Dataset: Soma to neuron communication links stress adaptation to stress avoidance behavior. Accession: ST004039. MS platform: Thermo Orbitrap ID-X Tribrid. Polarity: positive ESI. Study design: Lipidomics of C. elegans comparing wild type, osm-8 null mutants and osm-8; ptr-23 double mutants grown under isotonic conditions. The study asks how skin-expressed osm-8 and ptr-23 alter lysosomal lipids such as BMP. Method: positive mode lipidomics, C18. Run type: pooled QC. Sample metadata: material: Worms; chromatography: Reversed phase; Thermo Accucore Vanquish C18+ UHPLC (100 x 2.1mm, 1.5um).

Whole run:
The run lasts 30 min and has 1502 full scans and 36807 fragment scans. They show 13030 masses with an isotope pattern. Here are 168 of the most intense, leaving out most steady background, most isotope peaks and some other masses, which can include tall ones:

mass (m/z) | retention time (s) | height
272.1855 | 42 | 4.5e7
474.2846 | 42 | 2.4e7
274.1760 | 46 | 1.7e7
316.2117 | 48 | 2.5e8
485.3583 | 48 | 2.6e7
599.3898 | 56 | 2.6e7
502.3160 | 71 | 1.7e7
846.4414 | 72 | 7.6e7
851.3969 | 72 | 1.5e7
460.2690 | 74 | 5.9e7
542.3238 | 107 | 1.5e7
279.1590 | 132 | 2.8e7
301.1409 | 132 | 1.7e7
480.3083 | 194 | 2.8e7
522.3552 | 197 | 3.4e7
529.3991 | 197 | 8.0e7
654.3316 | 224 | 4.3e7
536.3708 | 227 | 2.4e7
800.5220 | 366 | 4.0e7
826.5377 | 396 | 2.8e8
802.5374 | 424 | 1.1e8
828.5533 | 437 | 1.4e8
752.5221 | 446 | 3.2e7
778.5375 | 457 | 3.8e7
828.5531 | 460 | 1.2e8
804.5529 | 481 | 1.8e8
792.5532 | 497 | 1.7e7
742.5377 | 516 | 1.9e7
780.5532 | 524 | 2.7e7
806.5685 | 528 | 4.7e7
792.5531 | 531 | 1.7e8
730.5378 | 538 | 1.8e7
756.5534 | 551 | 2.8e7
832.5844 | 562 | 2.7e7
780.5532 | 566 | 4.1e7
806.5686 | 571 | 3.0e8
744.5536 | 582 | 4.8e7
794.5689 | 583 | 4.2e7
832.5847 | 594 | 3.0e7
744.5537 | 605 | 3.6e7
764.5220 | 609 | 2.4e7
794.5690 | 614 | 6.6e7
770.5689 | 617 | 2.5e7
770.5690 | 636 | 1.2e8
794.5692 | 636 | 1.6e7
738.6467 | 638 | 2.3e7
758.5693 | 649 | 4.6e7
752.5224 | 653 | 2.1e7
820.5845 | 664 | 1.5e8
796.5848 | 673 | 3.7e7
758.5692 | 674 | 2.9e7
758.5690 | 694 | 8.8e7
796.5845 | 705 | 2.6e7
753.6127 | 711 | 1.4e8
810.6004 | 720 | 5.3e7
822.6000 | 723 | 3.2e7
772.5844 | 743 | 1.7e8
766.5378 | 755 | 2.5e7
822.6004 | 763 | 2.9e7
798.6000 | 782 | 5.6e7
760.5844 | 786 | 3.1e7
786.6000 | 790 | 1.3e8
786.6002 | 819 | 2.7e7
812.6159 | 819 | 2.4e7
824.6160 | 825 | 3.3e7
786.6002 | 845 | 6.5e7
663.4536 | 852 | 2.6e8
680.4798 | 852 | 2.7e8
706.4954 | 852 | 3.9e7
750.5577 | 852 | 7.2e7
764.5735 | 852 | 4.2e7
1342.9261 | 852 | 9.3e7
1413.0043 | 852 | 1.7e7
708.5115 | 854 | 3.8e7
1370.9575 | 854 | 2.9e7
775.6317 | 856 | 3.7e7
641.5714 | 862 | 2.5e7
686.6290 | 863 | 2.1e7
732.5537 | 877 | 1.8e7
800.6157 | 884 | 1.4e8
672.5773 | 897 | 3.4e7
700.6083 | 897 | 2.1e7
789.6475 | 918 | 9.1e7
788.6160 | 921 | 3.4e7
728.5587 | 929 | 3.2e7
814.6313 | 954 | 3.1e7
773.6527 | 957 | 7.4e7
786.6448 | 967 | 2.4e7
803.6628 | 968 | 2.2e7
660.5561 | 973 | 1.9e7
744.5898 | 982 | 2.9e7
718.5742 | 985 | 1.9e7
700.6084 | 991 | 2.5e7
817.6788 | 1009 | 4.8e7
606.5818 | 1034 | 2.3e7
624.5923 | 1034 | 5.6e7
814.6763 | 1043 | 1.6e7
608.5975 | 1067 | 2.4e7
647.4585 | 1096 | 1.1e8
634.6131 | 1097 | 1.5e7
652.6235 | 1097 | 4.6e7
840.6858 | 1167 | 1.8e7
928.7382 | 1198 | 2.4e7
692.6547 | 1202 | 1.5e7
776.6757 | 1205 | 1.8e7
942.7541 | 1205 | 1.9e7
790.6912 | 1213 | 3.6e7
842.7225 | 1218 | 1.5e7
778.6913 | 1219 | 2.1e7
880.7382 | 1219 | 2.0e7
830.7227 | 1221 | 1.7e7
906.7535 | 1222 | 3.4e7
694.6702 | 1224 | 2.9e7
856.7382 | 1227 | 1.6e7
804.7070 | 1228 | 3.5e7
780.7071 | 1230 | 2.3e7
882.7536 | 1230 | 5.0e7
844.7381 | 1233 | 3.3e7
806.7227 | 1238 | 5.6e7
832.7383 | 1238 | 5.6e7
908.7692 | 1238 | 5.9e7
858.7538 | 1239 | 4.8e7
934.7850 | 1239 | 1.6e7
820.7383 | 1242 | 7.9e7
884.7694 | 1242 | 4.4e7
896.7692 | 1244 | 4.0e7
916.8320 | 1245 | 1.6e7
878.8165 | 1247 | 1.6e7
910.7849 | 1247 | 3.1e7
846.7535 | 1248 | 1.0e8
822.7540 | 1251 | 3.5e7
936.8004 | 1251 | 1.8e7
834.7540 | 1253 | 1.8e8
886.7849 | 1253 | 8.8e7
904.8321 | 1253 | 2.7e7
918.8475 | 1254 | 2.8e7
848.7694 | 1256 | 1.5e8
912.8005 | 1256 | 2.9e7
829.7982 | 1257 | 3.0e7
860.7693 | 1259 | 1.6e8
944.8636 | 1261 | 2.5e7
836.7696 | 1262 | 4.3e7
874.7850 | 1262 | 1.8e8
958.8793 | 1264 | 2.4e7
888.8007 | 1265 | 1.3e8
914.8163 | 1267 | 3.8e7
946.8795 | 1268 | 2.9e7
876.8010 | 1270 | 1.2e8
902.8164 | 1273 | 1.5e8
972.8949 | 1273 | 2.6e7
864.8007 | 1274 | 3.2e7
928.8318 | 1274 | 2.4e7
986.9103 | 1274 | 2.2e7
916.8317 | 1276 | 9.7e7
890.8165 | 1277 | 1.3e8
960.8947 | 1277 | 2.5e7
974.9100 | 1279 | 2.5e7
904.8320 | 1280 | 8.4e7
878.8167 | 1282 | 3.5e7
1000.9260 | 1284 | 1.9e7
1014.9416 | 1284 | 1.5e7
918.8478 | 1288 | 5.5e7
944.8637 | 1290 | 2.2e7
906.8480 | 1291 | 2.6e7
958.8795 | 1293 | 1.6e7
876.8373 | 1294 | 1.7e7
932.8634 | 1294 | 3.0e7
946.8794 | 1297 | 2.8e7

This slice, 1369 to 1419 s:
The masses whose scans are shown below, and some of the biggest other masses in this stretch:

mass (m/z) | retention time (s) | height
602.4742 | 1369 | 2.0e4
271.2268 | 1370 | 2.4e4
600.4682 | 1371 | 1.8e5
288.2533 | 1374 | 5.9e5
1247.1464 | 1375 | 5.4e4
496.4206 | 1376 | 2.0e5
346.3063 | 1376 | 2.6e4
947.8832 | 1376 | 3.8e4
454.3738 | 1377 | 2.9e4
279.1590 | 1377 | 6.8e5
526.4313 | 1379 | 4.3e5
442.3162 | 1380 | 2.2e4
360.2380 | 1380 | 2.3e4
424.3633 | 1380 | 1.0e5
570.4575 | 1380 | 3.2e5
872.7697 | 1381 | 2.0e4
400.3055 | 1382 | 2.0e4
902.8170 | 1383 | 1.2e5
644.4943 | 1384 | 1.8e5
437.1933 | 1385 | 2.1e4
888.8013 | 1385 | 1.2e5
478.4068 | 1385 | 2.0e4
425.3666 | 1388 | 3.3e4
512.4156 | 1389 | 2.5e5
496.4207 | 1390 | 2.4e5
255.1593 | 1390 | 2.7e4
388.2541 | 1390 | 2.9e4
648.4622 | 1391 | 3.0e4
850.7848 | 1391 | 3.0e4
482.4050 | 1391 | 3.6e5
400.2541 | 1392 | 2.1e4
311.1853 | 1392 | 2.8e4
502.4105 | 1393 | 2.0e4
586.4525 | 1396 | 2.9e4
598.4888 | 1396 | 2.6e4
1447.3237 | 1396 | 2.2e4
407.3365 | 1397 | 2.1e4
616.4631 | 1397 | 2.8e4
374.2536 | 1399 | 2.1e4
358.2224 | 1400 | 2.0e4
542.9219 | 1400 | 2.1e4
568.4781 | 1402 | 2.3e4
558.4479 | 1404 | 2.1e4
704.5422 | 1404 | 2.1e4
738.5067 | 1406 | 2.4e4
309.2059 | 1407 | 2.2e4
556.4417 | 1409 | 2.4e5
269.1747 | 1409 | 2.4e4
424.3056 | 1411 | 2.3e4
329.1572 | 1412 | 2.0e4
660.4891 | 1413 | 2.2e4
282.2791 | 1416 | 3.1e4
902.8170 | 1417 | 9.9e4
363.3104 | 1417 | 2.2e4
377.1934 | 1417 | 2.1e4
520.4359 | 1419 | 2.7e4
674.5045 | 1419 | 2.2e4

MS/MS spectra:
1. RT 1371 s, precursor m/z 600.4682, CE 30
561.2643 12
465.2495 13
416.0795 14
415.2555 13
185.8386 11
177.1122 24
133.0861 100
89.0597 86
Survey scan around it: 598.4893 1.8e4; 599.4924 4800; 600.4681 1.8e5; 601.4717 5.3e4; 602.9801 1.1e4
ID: [M+NH4]+ of C30H62O10; probably Polidocanol, CCCCCCCCCCCCOCCOCCOCCOCCOCCOCCOCCOCCOCCO or a near isomer. Confidence 0.70.
Fragment ions:
- 177.1122 C8H17O4+
- 133.0861 C6H13O3+
- 89.0597 C4H9O2+

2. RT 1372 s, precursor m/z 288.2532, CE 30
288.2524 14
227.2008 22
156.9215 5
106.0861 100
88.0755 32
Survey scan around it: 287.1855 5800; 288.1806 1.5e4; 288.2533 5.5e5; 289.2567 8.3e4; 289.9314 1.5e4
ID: [M+H]+ of C16H33NO3: Lauryl diethanolamide, CCCCCCCCCCCC(=O)N(CCO)CCO, or an isomer much like it. Confidence 0.99.
Fragment ions:
- 288.2524 precursor
- 227.2008 C14H27O2+
- 106.0861 C4H12NO2+
- 88.0755 C4H10NO+
Possible structures for C16H33NO3 [M+H]+ (probability):
- Lauryl diethanolamide, CCCCCCCCCCCC(=O)N(CCO)CCO (16%)
- not listed (84%)

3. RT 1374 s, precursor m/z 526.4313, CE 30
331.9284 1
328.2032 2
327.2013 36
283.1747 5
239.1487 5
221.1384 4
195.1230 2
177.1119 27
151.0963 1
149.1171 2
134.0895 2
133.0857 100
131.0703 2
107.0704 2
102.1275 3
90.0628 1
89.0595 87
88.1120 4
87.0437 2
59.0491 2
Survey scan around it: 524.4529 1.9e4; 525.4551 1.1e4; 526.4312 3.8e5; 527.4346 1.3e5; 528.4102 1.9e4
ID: C27H60NO8+; most likely C27H56O8 as [M+NH4]+. No structure assigned. Confidence 0.99.
Fragment ions:
- 327.2013 C14H31O8+
- 283.1747 C12H27O7+
- 239.1487 C10H23O6+
Possible structures for C27H56O8 [M+NH4]+ (probability):
- CCCCCCCCCCCCCOCCOCCOCCOCCOCCOCCOCCO (19%)
- CCCCCCCCCCCC(C)OCCOCCOCCOCCOCCOCCOCCO (in silico) (10%)
- not listed (71%)

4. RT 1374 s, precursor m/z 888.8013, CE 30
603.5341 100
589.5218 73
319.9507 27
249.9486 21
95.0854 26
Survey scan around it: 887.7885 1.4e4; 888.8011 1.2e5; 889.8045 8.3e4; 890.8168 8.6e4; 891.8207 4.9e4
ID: C56H106NO6+; most likely C56H102O6 as [M+NH4]+. No structure assigned. Confidence 0.95. Likely class: Glycerolipids.
Fragment ions:
- 603.5341 C39H71O4+
- 95.0854 C7H11+

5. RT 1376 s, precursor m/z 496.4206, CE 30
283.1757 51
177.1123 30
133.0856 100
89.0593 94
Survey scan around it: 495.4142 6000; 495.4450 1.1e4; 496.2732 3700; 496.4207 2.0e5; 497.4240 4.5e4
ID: C26H58NO7+; most likely C26H54O7 as [M+NH4]+. No structure assigned. Confidence 0.92.

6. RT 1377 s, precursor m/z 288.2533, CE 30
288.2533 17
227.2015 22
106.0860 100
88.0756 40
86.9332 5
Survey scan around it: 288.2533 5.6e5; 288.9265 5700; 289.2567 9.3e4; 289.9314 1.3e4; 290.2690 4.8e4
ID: [M+H]+ of C16H33NO3: Lauryl diethanolamide, CCCCCCCCCCCC(=O)N(CCO)CCO, or an isomer much like it. Confidence 0.99.
Fragment ions:
- 288.2533 precursor
- 106.0860 C4H12NO2+
- 88.0756 C4H10NO+
Possible structures for C16H33NO3 [M+H]+ (probability):
- Lauryl diethanolamide, CCCCCCCCCCCC(=O)N(CCO)CCO (16%)
- not listed (84%)

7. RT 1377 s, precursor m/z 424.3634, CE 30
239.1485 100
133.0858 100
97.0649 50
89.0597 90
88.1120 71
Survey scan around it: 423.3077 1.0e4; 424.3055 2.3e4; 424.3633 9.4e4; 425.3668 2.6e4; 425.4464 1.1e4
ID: The ion is C22H50NO6+. Confidence 0.92.
Fragment ions:
- 239.1485 C10H23O6+
- 97.0649 C6H9O+

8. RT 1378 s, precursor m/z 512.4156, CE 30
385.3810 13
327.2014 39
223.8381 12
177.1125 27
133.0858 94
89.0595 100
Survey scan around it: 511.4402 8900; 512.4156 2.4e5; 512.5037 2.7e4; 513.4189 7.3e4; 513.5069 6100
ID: C26H58NO8+; most likely C26H54O8 as [M+NH4]+. No structure assigned. Confidence 0.96.
Fragment ions:
- 327.2014 C14H31O8+
- 177.1125 C8H17O4+
- 133.0858 C6H13O3+
- 89.0595 C4H9O2+

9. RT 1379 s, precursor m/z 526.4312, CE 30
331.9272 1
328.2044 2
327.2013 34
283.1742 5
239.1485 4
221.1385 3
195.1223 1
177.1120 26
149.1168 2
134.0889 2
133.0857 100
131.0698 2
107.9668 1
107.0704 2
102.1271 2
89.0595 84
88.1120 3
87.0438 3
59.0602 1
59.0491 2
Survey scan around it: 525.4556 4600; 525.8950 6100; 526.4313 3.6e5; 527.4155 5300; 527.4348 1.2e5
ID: C27H60NO8+; most likely C27H56O8 as [M+NH4]+. No structure assigned. Confidence 0.99.
Fragment ions:
- 327.2013 C14H31O8+
- 283.1742 C12H27O7+
- 239.1485 C10H23O6+
Possible structures for C27H56O8 [M+NH4]+ (probability):
- CCCCCCCCCCCCCOCCOCCOCCOCCOCCOCCOCCO (19%)
- CCCCCCCCCCCC(C)OCCOCCOCCOCCOCCOCCOCCO (in silico) (10%)
- not listed (71%)

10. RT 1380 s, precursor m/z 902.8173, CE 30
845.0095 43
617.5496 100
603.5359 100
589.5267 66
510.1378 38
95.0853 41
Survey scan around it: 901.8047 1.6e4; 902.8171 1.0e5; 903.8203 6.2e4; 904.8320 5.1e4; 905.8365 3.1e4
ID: The ion is C57H108NO6+. Confidence 1.00. Likely class: Glycerolipids.
Fragment ions:
- 617.5496 C40H73O4+
- 95.0853 C7H11+

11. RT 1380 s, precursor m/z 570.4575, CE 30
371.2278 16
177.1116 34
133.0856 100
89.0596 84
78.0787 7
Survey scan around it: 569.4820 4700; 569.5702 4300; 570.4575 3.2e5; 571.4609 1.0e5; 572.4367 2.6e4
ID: C29H64NO9+; most likely C29H60O9 as [M+NH4]+. No structure assigned. Confidence 0.95. Likely class: Organooxygen compounds.
Fragment ions:
- 371.2278 C16H35O9+
- 177.1116 C8H17O4+
- 133.0856 C6H13O3+
- 89.0596 C4H9O2+
Possible structures for C29H60O9 [M+NH4]+ (probability):
- CCCCCCCCCCCC(C)OCCOCCOCCOCCOCCOCCOCCOCCO (26%)
- CCCCCCCCCCCCCOCCOCCOCCOCCOCCOCCOCCOCCO (14%)
- CCCCCCCCCCC(CC)OCCOCCOCCOCCOCCOCCOCCOCCO (in silico) (4%)
- CCCCCCC(CCCCCC)OCCOCCOCCOCCOCCOCCOCCOCCO (in silico) (3%)
- not listed (53%)

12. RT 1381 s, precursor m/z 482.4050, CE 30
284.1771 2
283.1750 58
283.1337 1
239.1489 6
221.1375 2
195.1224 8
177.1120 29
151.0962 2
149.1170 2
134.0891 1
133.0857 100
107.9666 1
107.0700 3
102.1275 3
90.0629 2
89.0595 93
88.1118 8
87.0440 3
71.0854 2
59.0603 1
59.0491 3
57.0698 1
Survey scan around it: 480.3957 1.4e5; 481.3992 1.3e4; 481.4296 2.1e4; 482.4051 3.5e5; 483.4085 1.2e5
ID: C25H56NO7+; most likely C25H52O7 as [M+NH4]+. No structure assigned. Confidence 0.93. Likely class: Organooxygen compounds.
Fragment ions:
- 283.1750 C12H27O7+
- 239.1489 C10H23O6+
- 195.1224 C8H19O5+
Possible structures for C25H52O7 [M+NH4]+ (probability):
- CCCCCCCCCCCCCOCCOCCOCCOCCOCCOCCO (28%)
- CCCCCCCCCCCC(C)OCCOCCOCCOCCOCCOCCO (in silico) (6%)
- not listed (66%)

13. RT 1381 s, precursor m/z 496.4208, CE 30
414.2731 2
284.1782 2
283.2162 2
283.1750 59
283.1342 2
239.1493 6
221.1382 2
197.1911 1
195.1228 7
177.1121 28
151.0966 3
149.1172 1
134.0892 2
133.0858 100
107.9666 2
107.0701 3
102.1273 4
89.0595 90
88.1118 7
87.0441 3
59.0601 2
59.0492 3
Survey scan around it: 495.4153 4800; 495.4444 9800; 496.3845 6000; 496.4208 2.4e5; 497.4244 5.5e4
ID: C26H58NO7+; most likely C26H54O7 as [M+NH4]+. No structure assigned. Confidence 0.91.
Fragment ions:
- 283.1750 C12H27O7+
- 239.1493 C10H23O6+
- 195.1228 C8H19O5+

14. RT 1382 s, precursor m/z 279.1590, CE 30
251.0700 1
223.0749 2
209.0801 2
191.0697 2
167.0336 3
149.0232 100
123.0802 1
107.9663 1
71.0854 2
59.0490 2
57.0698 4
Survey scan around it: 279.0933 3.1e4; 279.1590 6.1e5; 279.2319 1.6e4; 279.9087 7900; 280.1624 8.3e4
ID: The ion is C16H23O4+. Confidence 1.00.
Fragment ions:
- 149.0232 C8H5O3+
- 57.0698 C4H9+

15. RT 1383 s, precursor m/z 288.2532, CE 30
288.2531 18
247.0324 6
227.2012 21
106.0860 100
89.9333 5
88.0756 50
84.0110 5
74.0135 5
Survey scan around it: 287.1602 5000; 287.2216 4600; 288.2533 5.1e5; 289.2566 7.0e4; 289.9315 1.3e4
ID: [M+H]+ of C16H33NO3: Lauryl diethanolamide, CCCCCCCCCCCC(=O)N(CCO)CCO, or an isomer much like it. Confidence 0.98.
Fragment ions:
- 288.2531 precursor
- 106.0860 C4H12NO2+
- 88.0756 C4H10NO+
Possible structures for C16H33NO3 [M+H]+ (probability):
- Lauryl diethanolamide, CCCCCCCCCCCC(=O)N(CCO)CCO (16%)
- not listed (84%)

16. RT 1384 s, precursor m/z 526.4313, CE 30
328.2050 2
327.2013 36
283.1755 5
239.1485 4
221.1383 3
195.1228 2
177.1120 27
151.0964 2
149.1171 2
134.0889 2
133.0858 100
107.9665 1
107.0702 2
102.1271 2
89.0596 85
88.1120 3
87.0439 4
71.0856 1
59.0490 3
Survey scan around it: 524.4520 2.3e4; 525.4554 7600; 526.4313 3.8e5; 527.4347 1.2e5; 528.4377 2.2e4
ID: C27H60NO8+; most likely C27H56O8 as [M+NH4]+. No structure assigned. Confidence 0.99.
Fragment ions:
- 327.2013 C14H31O8+
- 283.1755 C12H27O7+
- 239.1485 C10H23O6+
Possible structures for C27H56O8 [M+NH4]+ (probability):
- CCCCCCCCCCCCCOCCOCCOCCOCCOCCOCCOCCO (19%)
- CCCCCCCCCCCC(C)OCCOCCOCCOCCOCCOCCOCCO (in silico) (10%)
- not listed (71%)

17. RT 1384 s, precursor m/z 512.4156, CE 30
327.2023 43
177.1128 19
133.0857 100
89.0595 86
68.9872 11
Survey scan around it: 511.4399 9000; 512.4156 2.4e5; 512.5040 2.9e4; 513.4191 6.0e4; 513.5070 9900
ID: C26H58NO8+; most likely C26H54O8 as [M+NH4]+. No structure assigned. Confidence 0.96.
Fragment ions:
- 177.1128 C8H17O4+
- 133.0857 C6H13O3+
- 89.0595 C4H9O2+

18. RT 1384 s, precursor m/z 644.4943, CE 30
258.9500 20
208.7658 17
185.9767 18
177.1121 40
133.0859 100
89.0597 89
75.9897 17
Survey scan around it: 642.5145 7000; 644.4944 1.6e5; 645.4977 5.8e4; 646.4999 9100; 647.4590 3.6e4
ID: C32H70NO11+; most likely C32H66O11 as [M+NH4]+. No structure assigned. Confidence 0.95.
Fragment ions:
- 177.1121 C8H17O4+
- 133.0859 C6H13O3+
- 89.0597 C4H9O2+
Possible structures for C32H66O11 [M+NH4]+ (probability):
- CCCCCCCCCCCCOCCOCCOCCOCCOCCOCCOCCOCCOCCOCCO (45%)
- CCCCCCCCCCCCC(O)COCCOCCOCCOCCOCCOCCOCCOCCOCCO (3%)
- not listed (52%)

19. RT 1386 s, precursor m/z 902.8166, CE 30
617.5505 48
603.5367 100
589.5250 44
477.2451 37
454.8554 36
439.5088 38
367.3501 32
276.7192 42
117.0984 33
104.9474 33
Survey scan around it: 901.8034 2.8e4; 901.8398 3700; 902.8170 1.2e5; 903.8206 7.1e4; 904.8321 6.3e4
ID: The ion is C57H108NO6+.

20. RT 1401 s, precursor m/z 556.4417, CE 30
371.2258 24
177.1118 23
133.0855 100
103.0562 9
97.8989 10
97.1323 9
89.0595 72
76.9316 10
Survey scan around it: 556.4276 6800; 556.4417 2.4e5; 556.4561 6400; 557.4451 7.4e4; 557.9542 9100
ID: [M+NH4]+ of C28H58O9; probably Octaethylene glycol monododecyl ether, CCCCCCCCCCCCOCCOCCOCCOCCOCCOCCOCCOCCO or a near isomer. Confidence 0.74.
Fragment ions:
- 371.2258 C16H35O9+
- 177.1118 C8H17O4+
- 133.0855 C6H13O3+
- 89.0595 C4H9O2+

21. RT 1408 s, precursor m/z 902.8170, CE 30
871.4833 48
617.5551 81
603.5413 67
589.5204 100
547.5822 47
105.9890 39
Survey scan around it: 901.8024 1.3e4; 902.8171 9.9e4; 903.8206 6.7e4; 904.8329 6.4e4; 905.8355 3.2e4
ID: The ion is C57H108NO6+.

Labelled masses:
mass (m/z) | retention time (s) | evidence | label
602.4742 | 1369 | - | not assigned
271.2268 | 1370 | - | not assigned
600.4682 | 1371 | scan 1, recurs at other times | likely Polidocanol or an isomer, C30H62O10 [M+NH4]+, usually a lab contaminant (perhaps background, or a peak's tail)
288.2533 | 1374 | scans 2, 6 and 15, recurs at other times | Lauryl diethanolamide or an isomer, C16H33NO3 [M+H]+, usually a lab contaminant (perhaps background, or a peak's tail)
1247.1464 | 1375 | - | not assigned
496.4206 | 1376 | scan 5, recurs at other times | probably C26H54O7 [M+NH4]+ (perhaps background, or a peak's tail)
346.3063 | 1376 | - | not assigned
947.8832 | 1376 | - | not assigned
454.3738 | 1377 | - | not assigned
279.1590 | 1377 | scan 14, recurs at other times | C16H23O4+ (perhaps background, or a peak's tail)
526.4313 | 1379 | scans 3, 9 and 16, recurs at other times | probably C27H56O8 [M+NH4]+ (perhaps background, or a peak's tail)
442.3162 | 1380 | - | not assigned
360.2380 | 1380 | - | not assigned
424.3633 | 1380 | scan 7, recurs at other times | C22H50NO6+ (perhaps background, or a peak's tail)
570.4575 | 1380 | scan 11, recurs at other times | probably C29H60O9 [M+NH4]+ (perhaps background, or a peak's tail)
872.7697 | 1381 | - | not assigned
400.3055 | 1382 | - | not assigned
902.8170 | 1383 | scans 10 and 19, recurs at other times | C57H108NO6+ (perhaps background, or a peak's tail)
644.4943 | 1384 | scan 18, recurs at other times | probably C32H66O11 [M+NH4]+ (perhaps background, or a peak's tail)
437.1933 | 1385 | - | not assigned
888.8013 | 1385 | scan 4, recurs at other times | probably C56H102O6 [M+NH4]+ (perhaps background, or a peak's tail)
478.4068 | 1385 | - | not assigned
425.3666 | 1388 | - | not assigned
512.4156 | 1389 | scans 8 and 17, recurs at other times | probably C26H54O8 [M+NH4]+ (perhaps background, or a peak's tail)
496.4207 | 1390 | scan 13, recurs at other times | probably C26H54O7 [M+NH4]+ (perhaps background, or a peak's tail)
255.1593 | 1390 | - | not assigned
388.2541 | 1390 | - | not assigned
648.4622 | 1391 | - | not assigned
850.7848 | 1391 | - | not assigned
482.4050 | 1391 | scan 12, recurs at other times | probably C25H52O7 [M+NH4]+ (perhaps background, or a peak's tail)
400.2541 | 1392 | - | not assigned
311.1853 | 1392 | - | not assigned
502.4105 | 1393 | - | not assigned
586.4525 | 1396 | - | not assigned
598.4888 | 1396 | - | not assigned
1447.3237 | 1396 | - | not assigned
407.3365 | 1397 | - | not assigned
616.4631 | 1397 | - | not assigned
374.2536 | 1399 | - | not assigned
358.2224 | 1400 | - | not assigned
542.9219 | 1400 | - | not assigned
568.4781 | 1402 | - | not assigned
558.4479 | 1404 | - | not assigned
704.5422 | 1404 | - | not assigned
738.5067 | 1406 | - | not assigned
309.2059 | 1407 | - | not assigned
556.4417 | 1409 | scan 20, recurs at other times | likely Octaethylene glycol monododecyl ether or an isomer, C28H58O9 [M+NH4]+, usually a lab contaminant (perhaps background, or a peak's tail)
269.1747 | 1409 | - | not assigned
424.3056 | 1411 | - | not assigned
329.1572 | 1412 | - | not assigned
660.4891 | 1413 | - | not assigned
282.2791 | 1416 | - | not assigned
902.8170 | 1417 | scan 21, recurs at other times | probably C57H108NO6+ (perhaps background, or a peak's tail)
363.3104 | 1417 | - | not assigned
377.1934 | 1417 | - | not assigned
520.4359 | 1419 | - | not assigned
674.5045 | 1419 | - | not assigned